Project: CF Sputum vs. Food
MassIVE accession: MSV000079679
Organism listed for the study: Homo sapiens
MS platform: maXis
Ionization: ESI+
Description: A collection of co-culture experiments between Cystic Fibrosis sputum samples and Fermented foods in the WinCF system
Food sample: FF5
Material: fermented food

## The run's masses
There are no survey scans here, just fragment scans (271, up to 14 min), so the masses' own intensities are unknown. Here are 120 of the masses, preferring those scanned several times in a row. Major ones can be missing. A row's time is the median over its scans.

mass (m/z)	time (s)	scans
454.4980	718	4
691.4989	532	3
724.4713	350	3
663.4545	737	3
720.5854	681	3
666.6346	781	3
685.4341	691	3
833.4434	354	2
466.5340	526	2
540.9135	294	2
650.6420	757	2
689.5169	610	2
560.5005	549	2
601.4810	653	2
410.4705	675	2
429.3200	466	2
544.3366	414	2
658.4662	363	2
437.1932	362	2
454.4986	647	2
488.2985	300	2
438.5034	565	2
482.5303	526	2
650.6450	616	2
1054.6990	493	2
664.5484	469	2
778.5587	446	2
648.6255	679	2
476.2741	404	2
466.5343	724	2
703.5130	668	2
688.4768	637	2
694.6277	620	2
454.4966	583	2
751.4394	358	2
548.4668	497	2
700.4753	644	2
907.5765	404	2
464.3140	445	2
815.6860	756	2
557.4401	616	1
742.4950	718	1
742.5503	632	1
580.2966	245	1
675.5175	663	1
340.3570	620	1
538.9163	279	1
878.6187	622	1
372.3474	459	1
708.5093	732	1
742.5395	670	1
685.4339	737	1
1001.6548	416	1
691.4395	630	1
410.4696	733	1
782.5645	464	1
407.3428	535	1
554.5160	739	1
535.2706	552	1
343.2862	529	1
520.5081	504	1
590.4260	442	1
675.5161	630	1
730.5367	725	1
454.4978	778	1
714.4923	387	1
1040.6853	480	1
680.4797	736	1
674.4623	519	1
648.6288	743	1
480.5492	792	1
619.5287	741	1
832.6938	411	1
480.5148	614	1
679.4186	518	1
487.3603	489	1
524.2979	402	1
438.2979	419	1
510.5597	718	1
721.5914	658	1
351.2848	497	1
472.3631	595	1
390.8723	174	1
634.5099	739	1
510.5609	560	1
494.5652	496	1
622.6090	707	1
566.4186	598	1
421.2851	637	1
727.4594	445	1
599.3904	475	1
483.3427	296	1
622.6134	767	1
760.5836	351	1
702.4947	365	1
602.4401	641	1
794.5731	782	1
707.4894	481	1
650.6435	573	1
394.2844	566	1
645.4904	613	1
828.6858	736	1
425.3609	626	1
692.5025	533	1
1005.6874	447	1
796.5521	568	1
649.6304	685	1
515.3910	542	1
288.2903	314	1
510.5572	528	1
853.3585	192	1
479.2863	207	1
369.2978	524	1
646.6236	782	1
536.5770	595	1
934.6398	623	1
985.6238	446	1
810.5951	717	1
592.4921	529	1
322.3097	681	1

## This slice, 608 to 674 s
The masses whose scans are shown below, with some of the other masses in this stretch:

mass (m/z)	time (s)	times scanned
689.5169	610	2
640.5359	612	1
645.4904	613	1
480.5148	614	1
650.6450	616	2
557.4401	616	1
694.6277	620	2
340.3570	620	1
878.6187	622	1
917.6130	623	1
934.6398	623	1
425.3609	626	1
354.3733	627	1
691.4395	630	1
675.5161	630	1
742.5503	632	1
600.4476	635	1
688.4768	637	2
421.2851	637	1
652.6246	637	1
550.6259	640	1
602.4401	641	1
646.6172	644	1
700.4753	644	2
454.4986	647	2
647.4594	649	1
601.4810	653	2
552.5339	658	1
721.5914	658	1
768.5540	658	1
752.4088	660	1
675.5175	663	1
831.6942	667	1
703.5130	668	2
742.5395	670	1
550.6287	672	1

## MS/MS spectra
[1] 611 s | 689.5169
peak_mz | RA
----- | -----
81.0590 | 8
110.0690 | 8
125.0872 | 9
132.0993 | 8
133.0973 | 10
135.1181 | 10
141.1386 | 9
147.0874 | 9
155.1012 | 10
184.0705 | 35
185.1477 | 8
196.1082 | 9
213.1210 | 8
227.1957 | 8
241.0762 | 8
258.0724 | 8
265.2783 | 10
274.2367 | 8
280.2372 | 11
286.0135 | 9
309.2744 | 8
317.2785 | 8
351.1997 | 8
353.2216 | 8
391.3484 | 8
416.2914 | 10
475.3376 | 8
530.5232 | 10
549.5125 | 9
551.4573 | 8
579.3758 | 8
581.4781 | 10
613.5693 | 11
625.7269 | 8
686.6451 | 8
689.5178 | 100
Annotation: By mass alone: 141.1386 C8H17N2+, 133.0973 C5H13N2O2+. No confident formula. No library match.

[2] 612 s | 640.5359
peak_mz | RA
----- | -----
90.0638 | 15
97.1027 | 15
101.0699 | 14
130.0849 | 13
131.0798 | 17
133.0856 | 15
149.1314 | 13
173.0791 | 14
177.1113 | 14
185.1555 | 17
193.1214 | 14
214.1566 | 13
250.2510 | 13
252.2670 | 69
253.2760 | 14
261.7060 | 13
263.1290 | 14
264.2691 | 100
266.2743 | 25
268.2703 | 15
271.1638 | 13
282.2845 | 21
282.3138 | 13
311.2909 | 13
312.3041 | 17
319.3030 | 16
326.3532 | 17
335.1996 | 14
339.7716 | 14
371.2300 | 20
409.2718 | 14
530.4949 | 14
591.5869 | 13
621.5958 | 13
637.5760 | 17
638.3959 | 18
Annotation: Ion formula probably C34H74NO9+.

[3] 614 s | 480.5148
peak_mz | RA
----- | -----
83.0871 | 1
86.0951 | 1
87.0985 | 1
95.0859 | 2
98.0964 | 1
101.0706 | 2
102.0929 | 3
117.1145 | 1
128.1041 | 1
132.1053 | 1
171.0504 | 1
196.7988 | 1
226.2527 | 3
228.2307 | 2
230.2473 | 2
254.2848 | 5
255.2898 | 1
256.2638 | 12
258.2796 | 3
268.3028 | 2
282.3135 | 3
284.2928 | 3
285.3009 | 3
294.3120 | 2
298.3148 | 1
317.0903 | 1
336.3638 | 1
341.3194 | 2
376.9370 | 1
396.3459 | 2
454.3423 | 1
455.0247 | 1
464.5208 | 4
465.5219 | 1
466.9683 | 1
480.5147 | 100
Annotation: Ion formula probably C32H66NO+.

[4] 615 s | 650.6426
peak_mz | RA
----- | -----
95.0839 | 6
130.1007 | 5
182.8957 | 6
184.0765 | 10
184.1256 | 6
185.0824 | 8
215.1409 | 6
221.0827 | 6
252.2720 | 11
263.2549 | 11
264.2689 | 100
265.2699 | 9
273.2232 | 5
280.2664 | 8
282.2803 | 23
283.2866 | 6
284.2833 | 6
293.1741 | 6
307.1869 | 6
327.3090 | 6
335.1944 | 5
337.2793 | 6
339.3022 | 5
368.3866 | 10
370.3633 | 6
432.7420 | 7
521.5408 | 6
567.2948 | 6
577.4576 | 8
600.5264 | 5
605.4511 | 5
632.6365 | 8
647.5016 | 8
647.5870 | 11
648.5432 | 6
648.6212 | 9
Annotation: The fragments point to ceramide: Cer 18:1;O2/24:0, C42H83NO3, [M+H]+. Double-bond positions are not determined.
Fragment ions: 264.2689 C18H34N+; 282.2803 C18H36NO+; 632.6365 C42H82NO2+ loss of H2O

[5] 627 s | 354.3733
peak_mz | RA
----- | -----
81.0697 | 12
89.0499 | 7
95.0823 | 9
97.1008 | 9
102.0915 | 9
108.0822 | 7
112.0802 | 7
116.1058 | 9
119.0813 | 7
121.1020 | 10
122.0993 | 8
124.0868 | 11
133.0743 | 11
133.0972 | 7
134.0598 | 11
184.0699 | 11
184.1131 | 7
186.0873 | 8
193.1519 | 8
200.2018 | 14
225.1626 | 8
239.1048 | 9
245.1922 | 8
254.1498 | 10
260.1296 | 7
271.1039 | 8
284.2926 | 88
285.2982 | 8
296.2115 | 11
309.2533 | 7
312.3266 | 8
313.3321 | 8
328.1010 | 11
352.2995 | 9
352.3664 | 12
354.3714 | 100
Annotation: By mass alone: 133.0972 C5H13N2O2+, 124.0868 C6H10N3+, 121.1020 C9H13+, 119.0813 C4H11N2O2+, 102.0915 C5H12NO+, 97.1008 C7H13+, 81.0697 C6H9+. No confident formula. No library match.

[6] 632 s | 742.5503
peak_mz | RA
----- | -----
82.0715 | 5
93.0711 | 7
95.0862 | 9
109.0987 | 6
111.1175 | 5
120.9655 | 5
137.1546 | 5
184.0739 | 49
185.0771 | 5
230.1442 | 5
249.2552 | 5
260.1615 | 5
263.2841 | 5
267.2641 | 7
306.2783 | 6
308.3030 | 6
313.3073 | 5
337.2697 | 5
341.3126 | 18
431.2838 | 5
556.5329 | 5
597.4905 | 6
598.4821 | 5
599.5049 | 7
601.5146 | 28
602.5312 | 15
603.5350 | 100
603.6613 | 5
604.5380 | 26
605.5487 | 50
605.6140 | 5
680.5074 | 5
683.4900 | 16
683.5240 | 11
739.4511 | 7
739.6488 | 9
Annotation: By mass alone: 111.1175 C8H15+, 95.0862 C7H11+. No confident formula. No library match.

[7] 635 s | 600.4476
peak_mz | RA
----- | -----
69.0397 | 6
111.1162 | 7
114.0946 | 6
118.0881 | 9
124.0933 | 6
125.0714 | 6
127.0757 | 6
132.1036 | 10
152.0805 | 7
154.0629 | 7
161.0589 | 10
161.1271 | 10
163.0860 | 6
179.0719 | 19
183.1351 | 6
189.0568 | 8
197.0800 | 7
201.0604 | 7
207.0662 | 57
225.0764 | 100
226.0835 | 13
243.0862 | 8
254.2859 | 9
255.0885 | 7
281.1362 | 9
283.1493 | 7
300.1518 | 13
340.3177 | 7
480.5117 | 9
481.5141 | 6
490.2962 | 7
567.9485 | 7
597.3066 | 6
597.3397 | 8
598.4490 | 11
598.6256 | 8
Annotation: Ion C33H62NO8+, likely [M+NH4]+ of C33H58O8; structure open. This scan alone may not settle the call.
Fragment ions: 111.1162 C8H15+; 127.0757 C7H11O2+; 201.0604 C5H13O8+; 207.0662 C11H11O4+; 225.0764 C11H13O5+; 226.0835 C11H14O5+•; 243.0862 C11H15O6+; 254.2859 C17H36N+; 283.1493 C22H19+

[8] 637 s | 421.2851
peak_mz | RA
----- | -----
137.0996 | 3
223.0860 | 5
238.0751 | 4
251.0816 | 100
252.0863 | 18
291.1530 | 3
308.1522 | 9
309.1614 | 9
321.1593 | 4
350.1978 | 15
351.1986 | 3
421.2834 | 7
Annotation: Ion C27H37N2O2+, likely [M+H]+ of C27H36N2O2; structure open. Likely class: Anthracenes.
Candidates for C27H36N2O2 [M+H]+, with the chance of each: 1-(2-ethylhexylamino)-4-(pentylamino)anthracene-9,10-dione, CCCCCNc1ccc(NCC(CC)CCCC)c2c1C(=O)c1ccccc1C2=O: 0.10; CCCCCCCCNc1ccc(NCCCCC)c2c1C(=O)c1ccccc1C2=O (in silico): 0.09; CCCCC(CC)CNc1ccc(NCCC(C)C)c2c1C(=O)c1ccccc1C2=O: 0.09; something else: 0.72
Fragment ions: 223.0860 C14H11N2O+; 251.0816 C15H11N2O2+; 309.1614 C19H21N2O2+; 350.1978 C22H26N2O2+•; 421.2834 C27H37N2O2+ (precursor)

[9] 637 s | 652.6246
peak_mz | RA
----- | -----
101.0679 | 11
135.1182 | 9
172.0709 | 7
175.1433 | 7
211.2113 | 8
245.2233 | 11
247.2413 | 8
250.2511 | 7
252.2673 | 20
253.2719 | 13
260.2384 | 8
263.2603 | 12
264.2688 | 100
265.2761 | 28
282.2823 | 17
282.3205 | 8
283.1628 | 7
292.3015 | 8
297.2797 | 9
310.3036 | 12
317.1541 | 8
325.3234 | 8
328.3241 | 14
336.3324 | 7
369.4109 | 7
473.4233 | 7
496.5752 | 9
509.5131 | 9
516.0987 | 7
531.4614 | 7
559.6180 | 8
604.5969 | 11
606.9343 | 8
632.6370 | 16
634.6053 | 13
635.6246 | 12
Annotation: Ion C41H82NO4+, likely [M+H]+ of C41H81NO4; structure open. Likely class: Sphingolipids.
Fragment ions: 247.2413 C18H31+; 260.2384 C18H30N+; 264.2688 C18H34N+; 292.3015 C20H38N+; 297.2797 C19H37O2+; 369.4109 C25H53O+; 559.6180 C40H79+ loss of CH3NO4

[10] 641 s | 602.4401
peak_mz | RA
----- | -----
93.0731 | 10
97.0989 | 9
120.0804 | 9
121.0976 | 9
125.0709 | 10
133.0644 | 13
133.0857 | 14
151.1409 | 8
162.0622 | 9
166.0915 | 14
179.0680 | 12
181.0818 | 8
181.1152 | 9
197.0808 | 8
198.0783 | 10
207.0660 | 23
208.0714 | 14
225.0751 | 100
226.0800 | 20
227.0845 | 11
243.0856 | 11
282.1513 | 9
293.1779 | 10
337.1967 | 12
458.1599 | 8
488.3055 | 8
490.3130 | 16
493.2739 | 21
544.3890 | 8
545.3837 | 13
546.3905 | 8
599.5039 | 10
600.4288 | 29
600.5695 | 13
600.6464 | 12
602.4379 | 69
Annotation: By mass alone: 121.0976 C4H13N2O2+, 120.0804 C8H10N+. No confident formula. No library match.

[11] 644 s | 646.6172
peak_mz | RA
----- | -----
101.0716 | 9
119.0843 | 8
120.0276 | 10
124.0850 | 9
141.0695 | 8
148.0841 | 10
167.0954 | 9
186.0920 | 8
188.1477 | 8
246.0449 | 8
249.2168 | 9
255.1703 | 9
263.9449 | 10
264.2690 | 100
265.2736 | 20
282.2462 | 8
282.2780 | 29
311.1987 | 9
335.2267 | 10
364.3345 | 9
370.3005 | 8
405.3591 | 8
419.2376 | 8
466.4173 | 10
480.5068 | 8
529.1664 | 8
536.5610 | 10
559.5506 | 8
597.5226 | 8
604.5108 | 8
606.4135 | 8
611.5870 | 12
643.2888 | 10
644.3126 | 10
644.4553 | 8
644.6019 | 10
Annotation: Cer 18:1;O2/24:2, C42H79NO3, [M+H]+; ceramide by its class-specific fragments. Double-bond positions are not determined.
Fragment ions: 141.0695 C11H9+; 264.2690 C18H34N+

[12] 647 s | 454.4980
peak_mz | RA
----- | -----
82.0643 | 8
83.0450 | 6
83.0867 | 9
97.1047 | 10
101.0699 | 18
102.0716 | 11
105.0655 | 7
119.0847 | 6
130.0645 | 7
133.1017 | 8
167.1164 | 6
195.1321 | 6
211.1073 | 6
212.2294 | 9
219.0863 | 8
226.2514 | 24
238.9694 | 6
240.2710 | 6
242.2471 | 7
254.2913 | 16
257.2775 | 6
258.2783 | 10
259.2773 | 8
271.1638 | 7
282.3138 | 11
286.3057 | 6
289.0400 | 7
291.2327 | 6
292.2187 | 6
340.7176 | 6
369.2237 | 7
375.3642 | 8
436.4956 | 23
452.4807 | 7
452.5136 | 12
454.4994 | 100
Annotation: Ion formula probably C30H64NO+. This scan alone may not settle the call.

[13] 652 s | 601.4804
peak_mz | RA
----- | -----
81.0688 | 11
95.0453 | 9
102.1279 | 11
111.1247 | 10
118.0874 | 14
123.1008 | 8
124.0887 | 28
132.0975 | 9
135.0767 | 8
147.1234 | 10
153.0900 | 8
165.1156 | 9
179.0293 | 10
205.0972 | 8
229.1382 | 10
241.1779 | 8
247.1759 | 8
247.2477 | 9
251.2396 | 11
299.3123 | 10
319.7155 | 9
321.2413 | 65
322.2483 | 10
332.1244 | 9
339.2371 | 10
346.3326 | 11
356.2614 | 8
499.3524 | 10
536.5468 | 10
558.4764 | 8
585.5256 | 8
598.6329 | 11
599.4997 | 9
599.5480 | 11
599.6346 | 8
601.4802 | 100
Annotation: Mass differences fit HNCO to 558.4764. By mass alone: 147.1234 C5H15N4O+, 102.1279 C6H16N+. No confident formula. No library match.

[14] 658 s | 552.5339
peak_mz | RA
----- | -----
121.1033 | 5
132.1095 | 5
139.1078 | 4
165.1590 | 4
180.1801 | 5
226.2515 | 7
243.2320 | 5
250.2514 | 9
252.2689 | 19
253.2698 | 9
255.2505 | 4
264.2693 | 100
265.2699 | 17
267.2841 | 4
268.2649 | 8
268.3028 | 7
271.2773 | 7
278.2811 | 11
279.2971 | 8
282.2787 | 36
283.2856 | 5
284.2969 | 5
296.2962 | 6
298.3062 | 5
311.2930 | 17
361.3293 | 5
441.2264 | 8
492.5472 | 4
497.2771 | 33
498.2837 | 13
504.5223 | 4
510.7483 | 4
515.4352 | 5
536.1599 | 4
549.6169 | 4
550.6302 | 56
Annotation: Fragments are those of a ceramide. Mass fits Cer 18:1;O2/17:0, C35H69NO3, as [M+H]+. Double-bond positions are not determined.
Fragment ions: 243.2320 C15H31O2+; 252.2689 C17H34N+; 264.2693 C18H34N+; 268.2649 C17H34NO+; 282.2787 C18H36NO+; 296.2962 C19H38NO+

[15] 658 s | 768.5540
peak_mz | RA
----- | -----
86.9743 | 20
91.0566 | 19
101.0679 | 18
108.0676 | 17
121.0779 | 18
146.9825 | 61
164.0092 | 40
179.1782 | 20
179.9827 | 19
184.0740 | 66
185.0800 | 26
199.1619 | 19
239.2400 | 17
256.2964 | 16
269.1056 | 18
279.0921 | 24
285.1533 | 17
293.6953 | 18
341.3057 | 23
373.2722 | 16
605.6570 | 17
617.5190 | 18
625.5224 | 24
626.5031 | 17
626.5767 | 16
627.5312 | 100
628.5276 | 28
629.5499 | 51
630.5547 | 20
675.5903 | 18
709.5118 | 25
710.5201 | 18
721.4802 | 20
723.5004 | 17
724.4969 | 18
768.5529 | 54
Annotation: Ion formula probably C43H79NO8P+.

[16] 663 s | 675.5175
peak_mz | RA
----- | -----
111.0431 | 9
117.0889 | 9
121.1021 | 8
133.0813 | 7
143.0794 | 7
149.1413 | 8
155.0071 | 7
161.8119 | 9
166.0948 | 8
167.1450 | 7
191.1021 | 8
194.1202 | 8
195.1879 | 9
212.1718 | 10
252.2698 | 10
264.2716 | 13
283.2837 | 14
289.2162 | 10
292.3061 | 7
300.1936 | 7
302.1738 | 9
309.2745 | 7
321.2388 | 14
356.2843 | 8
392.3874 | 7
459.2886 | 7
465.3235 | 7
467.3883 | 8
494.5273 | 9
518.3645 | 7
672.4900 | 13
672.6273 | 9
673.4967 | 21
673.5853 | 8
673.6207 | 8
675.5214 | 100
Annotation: Ion formula probably C39H72NaO7+. The call may need more than this one scan.

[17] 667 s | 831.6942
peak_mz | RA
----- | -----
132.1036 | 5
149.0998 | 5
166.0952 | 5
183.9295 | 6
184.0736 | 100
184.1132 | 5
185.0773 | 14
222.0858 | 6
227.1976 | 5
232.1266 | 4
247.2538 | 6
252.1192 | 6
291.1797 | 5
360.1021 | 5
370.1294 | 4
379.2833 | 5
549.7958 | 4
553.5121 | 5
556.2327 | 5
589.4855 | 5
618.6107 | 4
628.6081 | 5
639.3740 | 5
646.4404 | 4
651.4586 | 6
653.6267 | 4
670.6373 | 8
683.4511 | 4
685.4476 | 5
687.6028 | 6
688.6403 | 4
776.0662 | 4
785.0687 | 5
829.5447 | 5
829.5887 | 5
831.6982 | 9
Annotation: Ion C47H96N2O7P+, likely [M+H]+ of C47H95N2O7P; structure open.
Fragment ions: 184.1132 C13H14N+; 379.2833 C23H39O4+; 653.6267 C45H81O2+; 831.6982 C47H96N2O7P+ (precursor)

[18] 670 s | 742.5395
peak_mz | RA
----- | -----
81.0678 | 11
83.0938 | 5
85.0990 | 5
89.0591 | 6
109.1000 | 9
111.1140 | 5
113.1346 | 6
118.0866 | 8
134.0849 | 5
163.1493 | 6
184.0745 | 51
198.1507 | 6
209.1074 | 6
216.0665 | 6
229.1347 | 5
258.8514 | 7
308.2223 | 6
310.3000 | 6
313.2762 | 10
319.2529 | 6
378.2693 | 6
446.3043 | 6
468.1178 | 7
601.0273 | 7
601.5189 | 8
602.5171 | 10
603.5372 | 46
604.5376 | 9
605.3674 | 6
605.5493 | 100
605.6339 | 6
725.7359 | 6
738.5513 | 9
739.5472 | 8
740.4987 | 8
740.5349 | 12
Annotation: The ion is C41H77NO8P+. Likely class: Glycerophospholipids.
Fragment ions: 118.0866 C5H12NO2+; 163.1493 C12H19+; 216.0665 C12H10NO3+; 308.2223 C18H30NO3+; 313.2762 C22H35N+•; 446.3043 C23H45NO5P+; 601.5189 C39H69O4+; 602.5171 C38H68NO4+; 603.5372 C39H71O4+; 605.5493 C39H73O4+

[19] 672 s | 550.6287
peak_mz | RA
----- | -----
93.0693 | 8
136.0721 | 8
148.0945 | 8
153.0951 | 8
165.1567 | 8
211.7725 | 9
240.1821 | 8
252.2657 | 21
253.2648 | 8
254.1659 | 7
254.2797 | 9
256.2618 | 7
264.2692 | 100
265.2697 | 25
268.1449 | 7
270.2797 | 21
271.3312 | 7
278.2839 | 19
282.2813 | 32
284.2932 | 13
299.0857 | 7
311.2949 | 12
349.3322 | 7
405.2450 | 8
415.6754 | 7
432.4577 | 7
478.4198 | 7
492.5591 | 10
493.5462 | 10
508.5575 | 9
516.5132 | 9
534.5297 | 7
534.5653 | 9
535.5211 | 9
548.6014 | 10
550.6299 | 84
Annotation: Ion formula probably C38H80N+.

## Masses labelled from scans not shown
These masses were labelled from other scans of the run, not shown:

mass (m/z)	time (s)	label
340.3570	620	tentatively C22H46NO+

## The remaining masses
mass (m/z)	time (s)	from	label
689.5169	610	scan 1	unassigned
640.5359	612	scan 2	tentatively C34H74NO9+
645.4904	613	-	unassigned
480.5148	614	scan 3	tentatively C32H66NO+
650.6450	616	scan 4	Cer 18:1;O2/24:0, C42H83NO3 [M+H]+
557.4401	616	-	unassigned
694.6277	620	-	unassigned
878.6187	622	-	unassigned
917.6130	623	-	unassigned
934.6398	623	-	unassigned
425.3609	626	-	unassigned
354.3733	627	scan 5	unassigned
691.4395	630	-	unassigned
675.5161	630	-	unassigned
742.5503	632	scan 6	unassigned
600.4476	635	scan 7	probably C33H58O8 [M+NH4]+
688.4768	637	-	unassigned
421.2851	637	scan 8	probably C27H36N2O2 [M+H]+
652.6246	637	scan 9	probably C41H81NO4 [M+H]+
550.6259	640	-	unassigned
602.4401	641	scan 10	unassigned
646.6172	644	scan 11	Cer 18:1;O2/24:2, C42H79NO3 [M+H]+
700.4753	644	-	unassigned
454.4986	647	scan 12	tentatively C30H64NO+
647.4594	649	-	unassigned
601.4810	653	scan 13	unassigned
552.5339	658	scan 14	Cer 18:1;O2/17:0, C35H69NO3 [M+H]+
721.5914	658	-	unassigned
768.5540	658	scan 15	tentatively C43H79NO8P+
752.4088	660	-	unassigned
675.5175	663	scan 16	tentatively C39H72NaO7+
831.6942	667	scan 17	probably C47H95N2O7P [M+H]+
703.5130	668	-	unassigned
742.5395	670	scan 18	C41H77NO8P+
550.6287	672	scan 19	tentatively C38H80N+